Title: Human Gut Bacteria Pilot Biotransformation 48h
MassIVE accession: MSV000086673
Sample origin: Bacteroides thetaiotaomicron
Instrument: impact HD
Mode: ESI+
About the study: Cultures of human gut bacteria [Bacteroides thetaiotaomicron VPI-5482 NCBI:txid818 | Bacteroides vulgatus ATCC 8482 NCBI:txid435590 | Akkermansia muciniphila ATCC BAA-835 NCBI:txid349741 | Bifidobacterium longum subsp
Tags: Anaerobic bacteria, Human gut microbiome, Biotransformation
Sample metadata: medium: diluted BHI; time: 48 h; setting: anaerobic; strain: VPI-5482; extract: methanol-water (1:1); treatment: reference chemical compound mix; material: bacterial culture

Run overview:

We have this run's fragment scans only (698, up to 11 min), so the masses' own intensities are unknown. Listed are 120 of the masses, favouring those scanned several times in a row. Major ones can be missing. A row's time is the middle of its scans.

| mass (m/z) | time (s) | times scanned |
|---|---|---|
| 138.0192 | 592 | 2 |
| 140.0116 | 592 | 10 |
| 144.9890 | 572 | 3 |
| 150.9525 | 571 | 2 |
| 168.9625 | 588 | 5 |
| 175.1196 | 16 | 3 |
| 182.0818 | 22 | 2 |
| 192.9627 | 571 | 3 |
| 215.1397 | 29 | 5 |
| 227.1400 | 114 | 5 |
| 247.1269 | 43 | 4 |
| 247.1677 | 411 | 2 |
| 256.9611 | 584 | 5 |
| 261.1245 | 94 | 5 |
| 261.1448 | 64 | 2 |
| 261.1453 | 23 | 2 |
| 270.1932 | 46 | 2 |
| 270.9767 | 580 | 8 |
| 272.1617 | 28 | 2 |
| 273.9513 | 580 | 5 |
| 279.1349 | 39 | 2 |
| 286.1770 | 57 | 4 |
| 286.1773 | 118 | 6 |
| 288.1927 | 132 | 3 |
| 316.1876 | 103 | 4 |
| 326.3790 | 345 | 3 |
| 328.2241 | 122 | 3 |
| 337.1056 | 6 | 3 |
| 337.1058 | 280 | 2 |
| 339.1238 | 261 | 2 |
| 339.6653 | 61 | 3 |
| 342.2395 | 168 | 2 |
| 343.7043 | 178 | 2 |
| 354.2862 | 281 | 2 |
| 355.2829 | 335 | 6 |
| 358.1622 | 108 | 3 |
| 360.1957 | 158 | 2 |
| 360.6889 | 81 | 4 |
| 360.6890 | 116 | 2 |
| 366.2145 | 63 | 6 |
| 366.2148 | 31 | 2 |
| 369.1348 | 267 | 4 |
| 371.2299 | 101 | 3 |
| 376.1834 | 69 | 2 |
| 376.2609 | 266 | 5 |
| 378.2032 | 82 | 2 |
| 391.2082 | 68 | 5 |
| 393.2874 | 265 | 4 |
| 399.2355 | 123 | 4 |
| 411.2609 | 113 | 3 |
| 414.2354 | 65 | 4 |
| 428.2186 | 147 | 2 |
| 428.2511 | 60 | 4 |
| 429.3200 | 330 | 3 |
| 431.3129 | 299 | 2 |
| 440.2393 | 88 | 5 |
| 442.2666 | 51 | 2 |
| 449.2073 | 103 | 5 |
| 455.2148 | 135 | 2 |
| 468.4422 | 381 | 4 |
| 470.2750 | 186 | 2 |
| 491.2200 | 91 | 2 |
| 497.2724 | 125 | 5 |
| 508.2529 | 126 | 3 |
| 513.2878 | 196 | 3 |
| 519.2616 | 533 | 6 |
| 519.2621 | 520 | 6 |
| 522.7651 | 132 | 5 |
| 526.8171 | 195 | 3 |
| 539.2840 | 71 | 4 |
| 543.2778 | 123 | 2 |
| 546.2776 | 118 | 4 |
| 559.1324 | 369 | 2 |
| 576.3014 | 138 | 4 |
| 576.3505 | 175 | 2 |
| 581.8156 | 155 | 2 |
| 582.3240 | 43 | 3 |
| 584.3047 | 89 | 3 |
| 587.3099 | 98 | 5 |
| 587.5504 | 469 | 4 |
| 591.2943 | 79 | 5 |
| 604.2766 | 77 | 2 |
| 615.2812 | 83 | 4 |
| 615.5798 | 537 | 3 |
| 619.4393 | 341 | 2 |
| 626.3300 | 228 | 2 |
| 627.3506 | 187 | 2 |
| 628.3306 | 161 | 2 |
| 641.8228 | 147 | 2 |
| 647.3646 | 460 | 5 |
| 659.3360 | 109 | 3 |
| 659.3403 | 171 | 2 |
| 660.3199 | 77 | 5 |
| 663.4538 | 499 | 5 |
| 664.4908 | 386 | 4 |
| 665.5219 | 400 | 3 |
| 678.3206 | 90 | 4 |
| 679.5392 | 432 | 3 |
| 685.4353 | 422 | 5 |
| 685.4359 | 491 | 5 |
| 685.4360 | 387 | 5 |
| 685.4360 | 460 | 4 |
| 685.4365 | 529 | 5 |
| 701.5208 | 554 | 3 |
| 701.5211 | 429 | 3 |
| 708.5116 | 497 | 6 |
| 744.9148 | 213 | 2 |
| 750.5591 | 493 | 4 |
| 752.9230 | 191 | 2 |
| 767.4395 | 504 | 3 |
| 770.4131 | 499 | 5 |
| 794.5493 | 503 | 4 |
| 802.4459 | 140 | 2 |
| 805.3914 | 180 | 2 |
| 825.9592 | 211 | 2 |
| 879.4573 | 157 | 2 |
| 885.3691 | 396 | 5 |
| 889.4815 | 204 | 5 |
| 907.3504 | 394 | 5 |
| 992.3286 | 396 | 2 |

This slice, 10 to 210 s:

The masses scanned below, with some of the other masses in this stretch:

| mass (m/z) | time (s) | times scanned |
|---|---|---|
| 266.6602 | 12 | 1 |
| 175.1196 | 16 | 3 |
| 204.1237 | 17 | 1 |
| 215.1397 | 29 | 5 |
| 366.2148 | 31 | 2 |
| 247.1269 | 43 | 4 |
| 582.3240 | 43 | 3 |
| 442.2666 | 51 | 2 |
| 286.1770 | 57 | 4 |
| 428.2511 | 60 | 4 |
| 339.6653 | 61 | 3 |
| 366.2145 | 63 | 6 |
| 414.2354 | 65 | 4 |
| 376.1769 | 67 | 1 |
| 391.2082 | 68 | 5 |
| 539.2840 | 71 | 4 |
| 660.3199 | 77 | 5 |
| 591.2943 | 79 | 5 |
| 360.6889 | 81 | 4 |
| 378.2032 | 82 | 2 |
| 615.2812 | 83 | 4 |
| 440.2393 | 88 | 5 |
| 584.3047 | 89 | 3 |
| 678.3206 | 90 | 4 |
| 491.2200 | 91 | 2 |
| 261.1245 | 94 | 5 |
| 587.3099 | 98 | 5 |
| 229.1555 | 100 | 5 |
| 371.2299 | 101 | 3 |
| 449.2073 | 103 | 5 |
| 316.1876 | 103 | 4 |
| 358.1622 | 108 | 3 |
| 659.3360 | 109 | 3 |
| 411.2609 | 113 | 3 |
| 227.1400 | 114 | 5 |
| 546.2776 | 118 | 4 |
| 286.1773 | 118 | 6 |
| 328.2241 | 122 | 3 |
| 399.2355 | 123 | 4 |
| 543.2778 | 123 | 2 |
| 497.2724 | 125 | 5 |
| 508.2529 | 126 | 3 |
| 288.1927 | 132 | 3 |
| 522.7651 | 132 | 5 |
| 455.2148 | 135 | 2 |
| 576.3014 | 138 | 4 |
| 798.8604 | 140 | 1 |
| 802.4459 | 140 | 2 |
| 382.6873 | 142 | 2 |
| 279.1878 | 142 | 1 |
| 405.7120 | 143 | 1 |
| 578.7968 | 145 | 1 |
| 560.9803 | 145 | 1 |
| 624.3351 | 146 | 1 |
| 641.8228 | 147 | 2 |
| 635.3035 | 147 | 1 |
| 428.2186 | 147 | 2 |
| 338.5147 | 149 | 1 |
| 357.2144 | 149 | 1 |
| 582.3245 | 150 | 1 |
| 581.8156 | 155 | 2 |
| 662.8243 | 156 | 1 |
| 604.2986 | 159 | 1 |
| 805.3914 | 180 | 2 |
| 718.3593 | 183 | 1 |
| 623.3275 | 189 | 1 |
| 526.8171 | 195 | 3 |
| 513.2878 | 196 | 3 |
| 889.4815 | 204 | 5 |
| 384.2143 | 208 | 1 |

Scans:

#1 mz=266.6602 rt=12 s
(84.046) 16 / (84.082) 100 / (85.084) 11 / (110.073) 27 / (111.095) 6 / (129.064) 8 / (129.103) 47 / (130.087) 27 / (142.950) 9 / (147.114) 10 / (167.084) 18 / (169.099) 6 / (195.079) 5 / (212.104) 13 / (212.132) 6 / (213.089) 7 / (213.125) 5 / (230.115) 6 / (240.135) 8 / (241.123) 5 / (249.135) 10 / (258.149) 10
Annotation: Formula: undetermined. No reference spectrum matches.

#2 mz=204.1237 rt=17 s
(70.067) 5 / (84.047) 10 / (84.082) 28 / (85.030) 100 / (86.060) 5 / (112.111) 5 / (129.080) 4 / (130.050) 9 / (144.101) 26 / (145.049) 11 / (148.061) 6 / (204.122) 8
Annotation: Composition C9H18NO4+; not identified further. This scan alone may not settle the call.
Assigned peaks: 204.122 C9H18NO4+ (precursor); 148.061 C5H10NO4+; 130.050 C5H8NO3+; 86.060 C4H8NO+; 85.030 C4H5O2+; 84.082 C5H10N+
Chance of each structure for C9H18NO4 [M+H]+: Acetylcarnitine, CC(=O)OC(CC(=O)O)C[N+](C)(C)C: 28%; other: 72%

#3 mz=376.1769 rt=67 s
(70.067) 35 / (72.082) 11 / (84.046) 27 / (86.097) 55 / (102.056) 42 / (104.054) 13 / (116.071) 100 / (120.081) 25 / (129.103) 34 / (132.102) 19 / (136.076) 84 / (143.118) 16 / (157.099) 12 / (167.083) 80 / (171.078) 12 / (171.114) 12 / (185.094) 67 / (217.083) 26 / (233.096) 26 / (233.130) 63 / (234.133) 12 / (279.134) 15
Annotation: By mass alone: 171.078 C7H11N2O3+, 167.083 C8H11N2O2+, 129.103 C6H13N2O+, 120.081 C8H10N+, 116.071 C5H10NO2+, 102.056 C4H8NO2+, 86.097 C5H12N+, 84.046 C4H6NO+. Formula: undetermined. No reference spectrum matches.

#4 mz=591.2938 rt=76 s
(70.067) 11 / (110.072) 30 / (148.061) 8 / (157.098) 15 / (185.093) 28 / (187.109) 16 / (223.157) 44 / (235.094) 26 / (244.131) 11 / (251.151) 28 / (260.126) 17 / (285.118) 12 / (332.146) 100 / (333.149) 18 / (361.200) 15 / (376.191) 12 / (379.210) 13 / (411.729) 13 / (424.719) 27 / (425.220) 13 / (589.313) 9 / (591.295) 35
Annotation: By mass alone: 157.098 C7H13N2O2+, 110.072 C5H8N3+. Formula: undetermined. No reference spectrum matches.

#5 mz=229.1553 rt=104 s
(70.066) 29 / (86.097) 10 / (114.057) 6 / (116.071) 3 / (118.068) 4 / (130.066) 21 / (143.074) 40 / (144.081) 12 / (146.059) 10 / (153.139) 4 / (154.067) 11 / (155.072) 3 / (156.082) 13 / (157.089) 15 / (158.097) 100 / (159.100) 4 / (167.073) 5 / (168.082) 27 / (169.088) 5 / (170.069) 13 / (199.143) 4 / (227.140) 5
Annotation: Likely formula C11H20N2O3 ([M+H]+, ion C11H21N2O3+). Class: Carboxylic acids and derivatives. This scan alone may not settle the call.
Assigned peaks: 158.097 C11H12N+; 157.089 C11H11N+•; 144.081 C10H10N+; 143.074 C10H9N+•; 130.066 C9H8N+; 86.097 C5H12N+; 70.066 C4H8N+

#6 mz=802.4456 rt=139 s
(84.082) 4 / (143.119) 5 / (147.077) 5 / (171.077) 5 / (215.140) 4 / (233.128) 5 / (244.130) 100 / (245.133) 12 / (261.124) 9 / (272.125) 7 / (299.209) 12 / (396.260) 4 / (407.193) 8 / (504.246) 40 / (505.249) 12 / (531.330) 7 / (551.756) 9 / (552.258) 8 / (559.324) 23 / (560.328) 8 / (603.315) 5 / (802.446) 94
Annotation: Tentatively CC(NC(=O)C(N)CCCCN)C(=O)NC(C(=O)N1CCCC1C(=O)NC(Cc1ccc(O)cc1)C(=O)N1CCCC1C(=O)NC(CCC(N)=O)C(=O)O)C(C)C or a related isomer (C38H59N9O10, [M+H]+). Class: Carboxylic acids and derivatives.
Assigned peaks: 802.446 C38H60N9O10+ (precursor); 299.209 C14H27N4O3+; 272.125 C11H18N3O5+; 261.124 C14H17N2O3+; 244.130 C10H18N3O4+; 171.077 C7H11N2O3+; 147.077 C5H11N2O3+; 143.119 C7H15N2O+; 84.082 C5H10N+

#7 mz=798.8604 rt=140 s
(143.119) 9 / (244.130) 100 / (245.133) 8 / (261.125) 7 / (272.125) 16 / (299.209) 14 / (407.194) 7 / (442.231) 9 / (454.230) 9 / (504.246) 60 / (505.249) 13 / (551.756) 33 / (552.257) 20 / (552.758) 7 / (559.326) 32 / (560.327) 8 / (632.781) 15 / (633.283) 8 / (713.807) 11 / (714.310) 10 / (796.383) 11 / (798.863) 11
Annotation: By mass alone: 143.119 C7H15N2O+. Formula: undetermined. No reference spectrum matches.

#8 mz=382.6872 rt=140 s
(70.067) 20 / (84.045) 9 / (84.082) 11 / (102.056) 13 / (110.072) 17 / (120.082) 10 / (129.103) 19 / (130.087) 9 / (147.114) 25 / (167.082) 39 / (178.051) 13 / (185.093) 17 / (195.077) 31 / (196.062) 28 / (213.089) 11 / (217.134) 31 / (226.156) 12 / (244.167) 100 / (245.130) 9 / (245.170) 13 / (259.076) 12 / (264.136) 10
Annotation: By mass alone: 147.114 C6H15N2O2+, 129.103 C6H13N2O+, 120.082 C8H10N+, 110.072 C5H8N3+, 102.056 C4H8NO2+, 84.082 C5H10N+, 84.045 C4H6NO+. Formula: undetermined. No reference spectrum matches.

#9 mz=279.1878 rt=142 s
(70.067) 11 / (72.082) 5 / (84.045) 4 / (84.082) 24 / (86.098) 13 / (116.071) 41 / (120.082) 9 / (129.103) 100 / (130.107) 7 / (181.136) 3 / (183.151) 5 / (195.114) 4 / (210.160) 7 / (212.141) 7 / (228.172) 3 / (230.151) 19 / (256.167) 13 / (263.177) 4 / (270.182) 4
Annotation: By mass alone: 129.103 C6H13N2O+, 120.082 C8H10N+, 86.098 C5H12N+, 84.082 C5H10N+. Formula: undetermined. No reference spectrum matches.

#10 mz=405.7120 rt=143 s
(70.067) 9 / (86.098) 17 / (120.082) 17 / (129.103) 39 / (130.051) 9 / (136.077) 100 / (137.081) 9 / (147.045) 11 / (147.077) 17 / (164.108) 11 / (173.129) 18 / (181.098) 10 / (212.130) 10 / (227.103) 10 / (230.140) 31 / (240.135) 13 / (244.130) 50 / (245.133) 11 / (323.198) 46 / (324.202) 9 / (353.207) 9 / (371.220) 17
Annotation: By mass alone: 147.077 C5H11N2O3+, 136.077 C8H10NO+, 130.051 C5H8NO3+, 129.103 C6H13N2O+, 120.082 C8H10N+. Formula: undetermined. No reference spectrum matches.

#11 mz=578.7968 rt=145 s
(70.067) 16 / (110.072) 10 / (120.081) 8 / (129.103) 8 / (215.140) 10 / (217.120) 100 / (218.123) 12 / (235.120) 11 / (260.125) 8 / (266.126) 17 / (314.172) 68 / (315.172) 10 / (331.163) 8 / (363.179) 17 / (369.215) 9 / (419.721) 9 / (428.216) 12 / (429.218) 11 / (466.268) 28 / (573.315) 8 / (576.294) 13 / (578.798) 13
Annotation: By mass alone: 129.103 C6H13N2O+, 120.081 C8H10N+. Formula: undetermined. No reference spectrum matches.

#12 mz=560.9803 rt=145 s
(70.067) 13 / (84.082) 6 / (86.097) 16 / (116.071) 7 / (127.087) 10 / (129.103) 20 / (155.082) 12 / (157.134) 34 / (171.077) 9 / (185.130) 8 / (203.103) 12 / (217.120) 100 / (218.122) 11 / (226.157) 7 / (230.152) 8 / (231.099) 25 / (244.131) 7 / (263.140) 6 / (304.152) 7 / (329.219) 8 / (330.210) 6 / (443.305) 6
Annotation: By mass alone: 171.077 C7H11N2O3+, 129.103 C6H13N2O+, 116.071 C5H10NO2+, 86.097 C5H12N+. Formula: undetermined. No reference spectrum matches.

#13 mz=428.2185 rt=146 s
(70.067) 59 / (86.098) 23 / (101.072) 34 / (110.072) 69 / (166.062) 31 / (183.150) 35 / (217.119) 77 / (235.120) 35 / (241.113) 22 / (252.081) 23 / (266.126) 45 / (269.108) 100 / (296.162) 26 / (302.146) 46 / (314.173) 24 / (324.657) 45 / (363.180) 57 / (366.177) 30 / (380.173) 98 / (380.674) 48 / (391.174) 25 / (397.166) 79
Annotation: By mass alone: 110.072 C5H8N3+, 101.072 C4H9N2O+, 86.098 C5H12N+. Formula: undetermined. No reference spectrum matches.

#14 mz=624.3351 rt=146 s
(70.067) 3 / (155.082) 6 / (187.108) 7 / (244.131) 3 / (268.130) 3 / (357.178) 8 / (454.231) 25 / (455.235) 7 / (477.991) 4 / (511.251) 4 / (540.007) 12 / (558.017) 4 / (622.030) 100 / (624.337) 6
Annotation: Ion formula probably C28H46N7O9+. Some main peaks are unassigned, so the spectrum may be mixed.

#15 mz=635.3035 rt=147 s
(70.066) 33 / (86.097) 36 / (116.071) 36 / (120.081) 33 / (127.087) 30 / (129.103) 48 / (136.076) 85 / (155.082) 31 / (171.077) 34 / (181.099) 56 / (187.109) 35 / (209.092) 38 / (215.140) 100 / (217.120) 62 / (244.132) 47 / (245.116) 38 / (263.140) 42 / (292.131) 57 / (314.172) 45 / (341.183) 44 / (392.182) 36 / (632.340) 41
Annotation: Ion formula probably C29H43N6O10+. This scan alone may not settle the call.
Assigned peaks: 314.172 C14H24N3O5+; 292.131 C14H18N3O4+; 263.140 C14H19N2O3+; 245.116 C11H13N6O+; 215.140 C10H19N2O3+; 209.092 C10H13N2O3+; 187.109 C8H15N2O3+; 181.099 C9H13N2O2+; 171.077 C7H11N2O3+; 155.082 C7H11N2O2+; 136.076 C8H10NO+; 129.103 C6H13N2O+; 127.087 C6H11N2O+; 120.081 C8H10N+; 116.071 C5H10NO2+; 86.097 C5H12N+; 70.066 C4H8N+

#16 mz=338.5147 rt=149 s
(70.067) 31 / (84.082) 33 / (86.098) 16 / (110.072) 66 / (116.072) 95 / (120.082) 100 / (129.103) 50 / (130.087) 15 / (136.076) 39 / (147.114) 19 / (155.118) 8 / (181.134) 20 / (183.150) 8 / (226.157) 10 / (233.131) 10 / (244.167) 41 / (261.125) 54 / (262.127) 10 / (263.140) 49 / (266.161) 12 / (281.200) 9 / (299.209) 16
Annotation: By mass alone: 136.076 C8H10NO+, 130.087 C6H12NO2+, 129.103 C6H13N2O+, 120.082 C8H10N+, 116.072 C5H10NO2+. Formula: undetermined. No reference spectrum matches.

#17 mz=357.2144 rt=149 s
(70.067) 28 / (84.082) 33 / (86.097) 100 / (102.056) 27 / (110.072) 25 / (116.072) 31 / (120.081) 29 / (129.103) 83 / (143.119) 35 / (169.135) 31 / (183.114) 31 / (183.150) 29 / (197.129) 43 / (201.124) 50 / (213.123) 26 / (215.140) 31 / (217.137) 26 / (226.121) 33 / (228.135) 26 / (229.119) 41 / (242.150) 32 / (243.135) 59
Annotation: Ion formula probably C16H29N4O5+.
Assigned peaks: 243.135 C11H19N2O4+; 242.150 C11H20N3O3+; 229.119 C10H17N2O4+; 228.135 C10H18N3O3+; 226.121 C10H16N3O3+; 215.140 C10H19N2O3+; 201.124 C9H17N2O3+; 197.129 C10H17N2O2+; 183.150 C10H19N2O+; 183.114 C9H15N2O2+; 169.135 C9H17N2O+; 143.119 C7H15N2O+; 129.103 C6H13N2O+; 120.081 C8H10N+; 116.072 C5H10NO2+; 110.072 C5H8N3+; 102.056 C4H8NO2+; 86.097 C5H12N+; 84.082 C5H10N+
Chance of each structure for C16H28N4O5 [M+H]+: Leu-Gln-Pro, CC(C)CC(N)C(=O)NC(CCC(N)=O)C(=O)N1CCCC1C(=O)O: 8%; CCC(C)C(NC(=O)C(N)CCC(=O)O)C(=O)N1CCCC1C(N)=O (in silico): 5%; CC(C)CC(NC(=O)C(N)CCC(=O)O)C(=O)N1CCCC1C(N)=O (in silico): 4%; other: 83%

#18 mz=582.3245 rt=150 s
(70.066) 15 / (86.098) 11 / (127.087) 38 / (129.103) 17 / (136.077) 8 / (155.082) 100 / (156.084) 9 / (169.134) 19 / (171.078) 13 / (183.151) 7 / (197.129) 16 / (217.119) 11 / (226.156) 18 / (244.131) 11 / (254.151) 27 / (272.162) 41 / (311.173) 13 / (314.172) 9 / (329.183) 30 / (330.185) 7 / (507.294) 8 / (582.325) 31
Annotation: By mass alone: 155.082 C7H11N2O2+, 136.077 C8H10NO+, 127.087 C6H11N2O+, 70.066 C4H8N+. Formula: undetermined. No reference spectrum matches.

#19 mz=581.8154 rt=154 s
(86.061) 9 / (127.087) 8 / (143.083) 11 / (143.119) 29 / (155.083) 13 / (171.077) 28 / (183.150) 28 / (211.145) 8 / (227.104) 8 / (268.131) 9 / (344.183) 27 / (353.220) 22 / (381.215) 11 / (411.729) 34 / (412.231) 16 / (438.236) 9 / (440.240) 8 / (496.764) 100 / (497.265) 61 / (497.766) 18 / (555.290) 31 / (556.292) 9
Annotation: By mass alone: 171.077 C7H11N2O3+, 155.083 C7H11N2O2+, 143.119 C7H15N2O+, 143.083 C6H11N2O2+, 127.087 C6H11N2O+, 86.061 C4H8NO+. Formula: undetermined. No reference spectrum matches.

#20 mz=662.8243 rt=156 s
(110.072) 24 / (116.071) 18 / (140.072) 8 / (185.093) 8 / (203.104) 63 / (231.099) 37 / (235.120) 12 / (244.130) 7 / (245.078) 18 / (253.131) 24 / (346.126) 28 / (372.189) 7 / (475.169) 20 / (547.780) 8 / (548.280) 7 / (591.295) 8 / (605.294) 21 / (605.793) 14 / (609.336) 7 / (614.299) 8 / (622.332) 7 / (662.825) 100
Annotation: By mass alone: 140.072 C7H10NO2+, 116.071 C5H10NO2+, 110.072 C5H8N3+. Formula: undetermined. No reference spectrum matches.

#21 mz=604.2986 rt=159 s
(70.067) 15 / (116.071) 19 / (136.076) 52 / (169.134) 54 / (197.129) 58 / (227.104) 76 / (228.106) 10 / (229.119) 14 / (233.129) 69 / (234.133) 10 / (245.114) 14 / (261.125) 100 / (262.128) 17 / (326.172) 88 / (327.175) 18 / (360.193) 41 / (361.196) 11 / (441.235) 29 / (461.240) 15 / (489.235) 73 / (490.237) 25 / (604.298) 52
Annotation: [M+H]+ of C29H41N5O9; probably beta-casochemotide-1, CC(C)C(NC(=O)C1CCCN1C(=O)C(N)Cc1ccc(O)cc1)C(=O)NC(CCC(=O)O)C(=O)N1CCCC1C(=O)O or a near isomer. Class: Polypeptides.
Assigned peaks: 604.298 C29H42N5O9+ (precursor); 489.235 C24H33N4O7+; 441.235 C20H33N4O7+; 360.193 C19H26N3O4+; 326.172 C15H24N3O5+; 261.125 C14H17N2O3+; 245.114 C10H17N2O5+; 233.129 C13H17N2O2+; 229.119 C10H17N2O4+; 227.104 C10H15N2O4+; 197.129 C10H17N2O2+; 169.134 C9H17N2O+; 136.076 C8H10NO+; 116.071 C5H10NO2+

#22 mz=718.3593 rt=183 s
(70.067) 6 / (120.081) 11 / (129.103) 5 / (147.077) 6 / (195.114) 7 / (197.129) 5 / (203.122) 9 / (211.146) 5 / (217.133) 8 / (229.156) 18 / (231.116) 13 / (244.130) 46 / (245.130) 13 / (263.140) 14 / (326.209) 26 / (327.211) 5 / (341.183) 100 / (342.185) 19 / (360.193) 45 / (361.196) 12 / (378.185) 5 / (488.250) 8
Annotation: Ion formula probably C34H52N7O8S+.
Assigned peaks: 326.209 C16H28N3O4+; 263.140 C14H19N2O3+; 245.130 C14H17N2O2+; 244.130 C10H18N3O4+; 229.156 C11H21N2O3+; 211.146 C11H19N2O2+; 203.122 C9H19N2OS+; 197.129 C10H17N2O2+; 195.114 C10H15N2O2+; 147.077 C5H11N2O3+; 129.103 C6H13N2O+; 120.081 C8H10N+

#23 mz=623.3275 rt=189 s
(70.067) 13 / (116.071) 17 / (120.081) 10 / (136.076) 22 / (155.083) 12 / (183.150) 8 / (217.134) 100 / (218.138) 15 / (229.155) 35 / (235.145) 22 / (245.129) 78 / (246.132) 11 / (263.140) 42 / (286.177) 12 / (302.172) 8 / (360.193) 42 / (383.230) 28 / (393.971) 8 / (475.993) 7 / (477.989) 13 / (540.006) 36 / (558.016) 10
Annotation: By mass alone: 155.083 C7H11N2O2+, 136.076 C8H10NO+, 120.081 C8H10N+, 116.071 C5H10NO2+. Formula: undetermined. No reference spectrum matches.

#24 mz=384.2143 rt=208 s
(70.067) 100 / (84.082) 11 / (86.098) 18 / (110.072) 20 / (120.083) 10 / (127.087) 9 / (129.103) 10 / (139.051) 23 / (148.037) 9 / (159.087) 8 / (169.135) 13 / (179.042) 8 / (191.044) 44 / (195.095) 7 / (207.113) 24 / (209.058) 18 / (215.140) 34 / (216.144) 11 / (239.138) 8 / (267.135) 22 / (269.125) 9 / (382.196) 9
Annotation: By mass alone: 169.135 C9H17N2O+, 139.051 C6H7N2O2+. Formula: undetermined. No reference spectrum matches.

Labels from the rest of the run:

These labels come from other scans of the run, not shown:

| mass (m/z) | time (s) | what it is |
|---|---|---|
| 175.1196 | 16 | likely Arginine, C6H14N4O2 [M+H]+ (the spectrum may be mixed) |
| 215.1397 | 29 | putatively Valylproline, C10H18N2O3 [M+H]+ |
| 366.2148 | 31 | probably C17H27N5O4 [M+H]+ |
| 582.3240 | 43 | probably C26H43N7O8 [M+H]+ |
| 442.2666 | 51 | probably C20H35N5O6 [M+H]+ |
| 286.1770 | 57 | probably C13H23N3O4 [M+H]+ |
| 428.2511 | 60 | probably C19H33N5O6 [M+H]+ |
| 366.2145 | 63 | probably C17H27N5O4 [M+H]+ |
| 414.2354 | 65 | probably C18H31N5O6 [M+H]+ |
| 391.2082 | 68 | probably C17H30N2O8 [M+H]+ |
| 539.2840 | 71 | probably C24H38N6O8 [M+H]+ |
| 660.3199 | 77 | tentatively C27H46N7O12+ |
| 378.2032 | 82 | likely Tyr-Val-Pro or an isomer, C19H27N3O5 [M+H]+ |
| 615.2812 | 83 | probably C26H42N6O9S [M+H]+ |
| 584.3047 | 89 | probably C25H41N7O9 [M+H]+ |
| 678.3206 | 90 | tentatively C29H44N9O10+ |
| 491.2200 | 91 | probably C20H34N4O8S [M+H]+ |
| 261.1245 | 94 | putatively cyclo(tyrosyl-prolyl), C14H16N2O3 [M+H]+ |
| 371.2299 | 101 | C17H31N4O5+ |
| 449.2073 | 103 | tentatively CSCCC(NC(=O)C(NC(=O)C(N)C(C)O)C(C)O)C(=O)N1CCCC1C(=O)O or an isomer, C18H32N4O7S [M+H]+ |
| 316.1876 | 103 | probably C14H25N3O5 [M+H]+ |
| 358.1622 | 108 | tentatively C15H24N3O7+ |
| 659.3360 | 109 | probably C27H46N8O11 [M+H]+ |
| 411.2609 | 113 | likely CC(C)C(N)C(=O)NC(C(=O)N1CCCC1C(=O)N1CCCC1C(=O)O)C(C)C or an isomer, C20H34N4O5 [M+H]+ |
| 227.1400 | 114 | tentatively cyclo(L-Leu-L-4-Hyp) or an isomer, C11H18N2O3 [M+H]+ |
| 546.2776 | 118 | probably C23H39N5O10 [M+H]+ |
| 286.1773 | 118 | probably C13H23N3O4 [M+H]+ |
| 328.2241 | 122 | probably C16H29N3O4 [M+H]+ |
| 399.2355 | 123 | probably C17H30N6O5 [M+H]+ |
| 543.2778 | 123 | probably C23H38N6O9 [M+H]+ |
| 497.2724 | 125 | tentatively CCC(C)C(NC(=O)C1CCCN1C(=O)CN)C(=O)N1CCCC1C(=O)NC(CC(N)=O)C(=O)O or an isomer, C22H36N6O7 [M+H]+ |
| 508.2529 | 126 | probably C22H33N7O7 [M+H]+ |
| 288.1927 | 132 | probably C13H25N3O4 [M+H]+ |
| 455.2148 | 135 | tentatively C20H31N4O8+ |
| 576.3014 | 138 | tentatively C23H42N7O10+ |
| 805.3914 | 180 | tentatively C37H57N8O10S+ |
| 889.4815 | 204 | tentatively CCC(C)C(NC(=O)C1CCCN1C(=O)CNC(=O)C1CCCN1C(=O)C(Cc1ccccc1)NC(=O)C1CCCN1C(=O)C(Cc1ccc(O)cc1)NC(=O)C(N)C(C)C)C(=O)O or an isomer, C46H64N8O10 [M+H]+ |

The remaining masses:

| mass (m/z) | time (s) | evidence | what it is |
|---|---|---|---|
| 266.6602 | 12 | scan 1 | unknown |
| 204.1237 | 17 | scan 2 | probably C9H18NO4+ |
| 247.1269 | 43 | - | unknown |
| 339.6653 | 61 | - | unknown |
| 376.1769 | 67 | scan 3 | unknown |
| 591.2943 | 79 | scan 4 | unknown |
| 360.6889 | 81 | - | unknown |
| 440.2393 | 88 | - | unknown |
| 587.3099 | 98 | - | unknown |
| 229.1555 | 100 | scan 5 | probably C11H20N2O3 [M+H]+ |
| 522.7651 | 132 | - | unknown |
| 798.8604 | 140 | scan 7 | unknown |
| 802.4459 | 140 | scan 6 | tentatively CC(NC(=O)C(N)CCCCN)C(=O)NC(C(=O)N1CCCC1C(=O)NC(Cc1ccc(O)cc1)C(=O)N1CCCC1C(=O)NC(CCC(N)=O)C(=O)O)C(C)C or an isomer, C38H59N9O10 [M+H]+ |
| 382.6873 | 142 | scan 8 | unknown |
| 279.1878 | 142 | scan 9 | unknown |
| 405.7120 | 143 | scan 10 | unknown |
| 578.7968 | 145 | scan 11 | unknown |
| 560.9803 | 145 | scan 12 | unknown |
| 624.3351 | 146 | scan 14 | tentatively C28H46N7O9+ (the spectrum may be mixed) |
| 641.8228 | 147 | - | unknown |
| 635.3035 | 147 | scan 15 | tentatively C29H43N6O10+ |
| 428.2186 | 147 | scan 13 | unknown |
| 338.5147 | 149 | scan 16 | unknown |
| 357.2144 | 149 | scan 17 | tentatively C16H29N4O5+ |
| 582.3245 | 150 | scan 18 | unknown |
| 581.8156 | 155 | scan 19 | unknown |
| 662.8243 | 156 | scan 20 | unknown |
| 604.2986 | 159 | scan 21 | likely beta-casochemotide-1 or an isomer, C29H41N5O9 [M+H]+ |
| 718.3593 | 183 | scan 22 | tentatively C34H52N7O8S+ |
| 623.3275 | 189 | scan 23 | unknown |
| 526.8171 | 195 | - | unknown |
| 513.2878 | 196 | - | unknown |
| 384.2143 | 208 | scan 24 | unknown |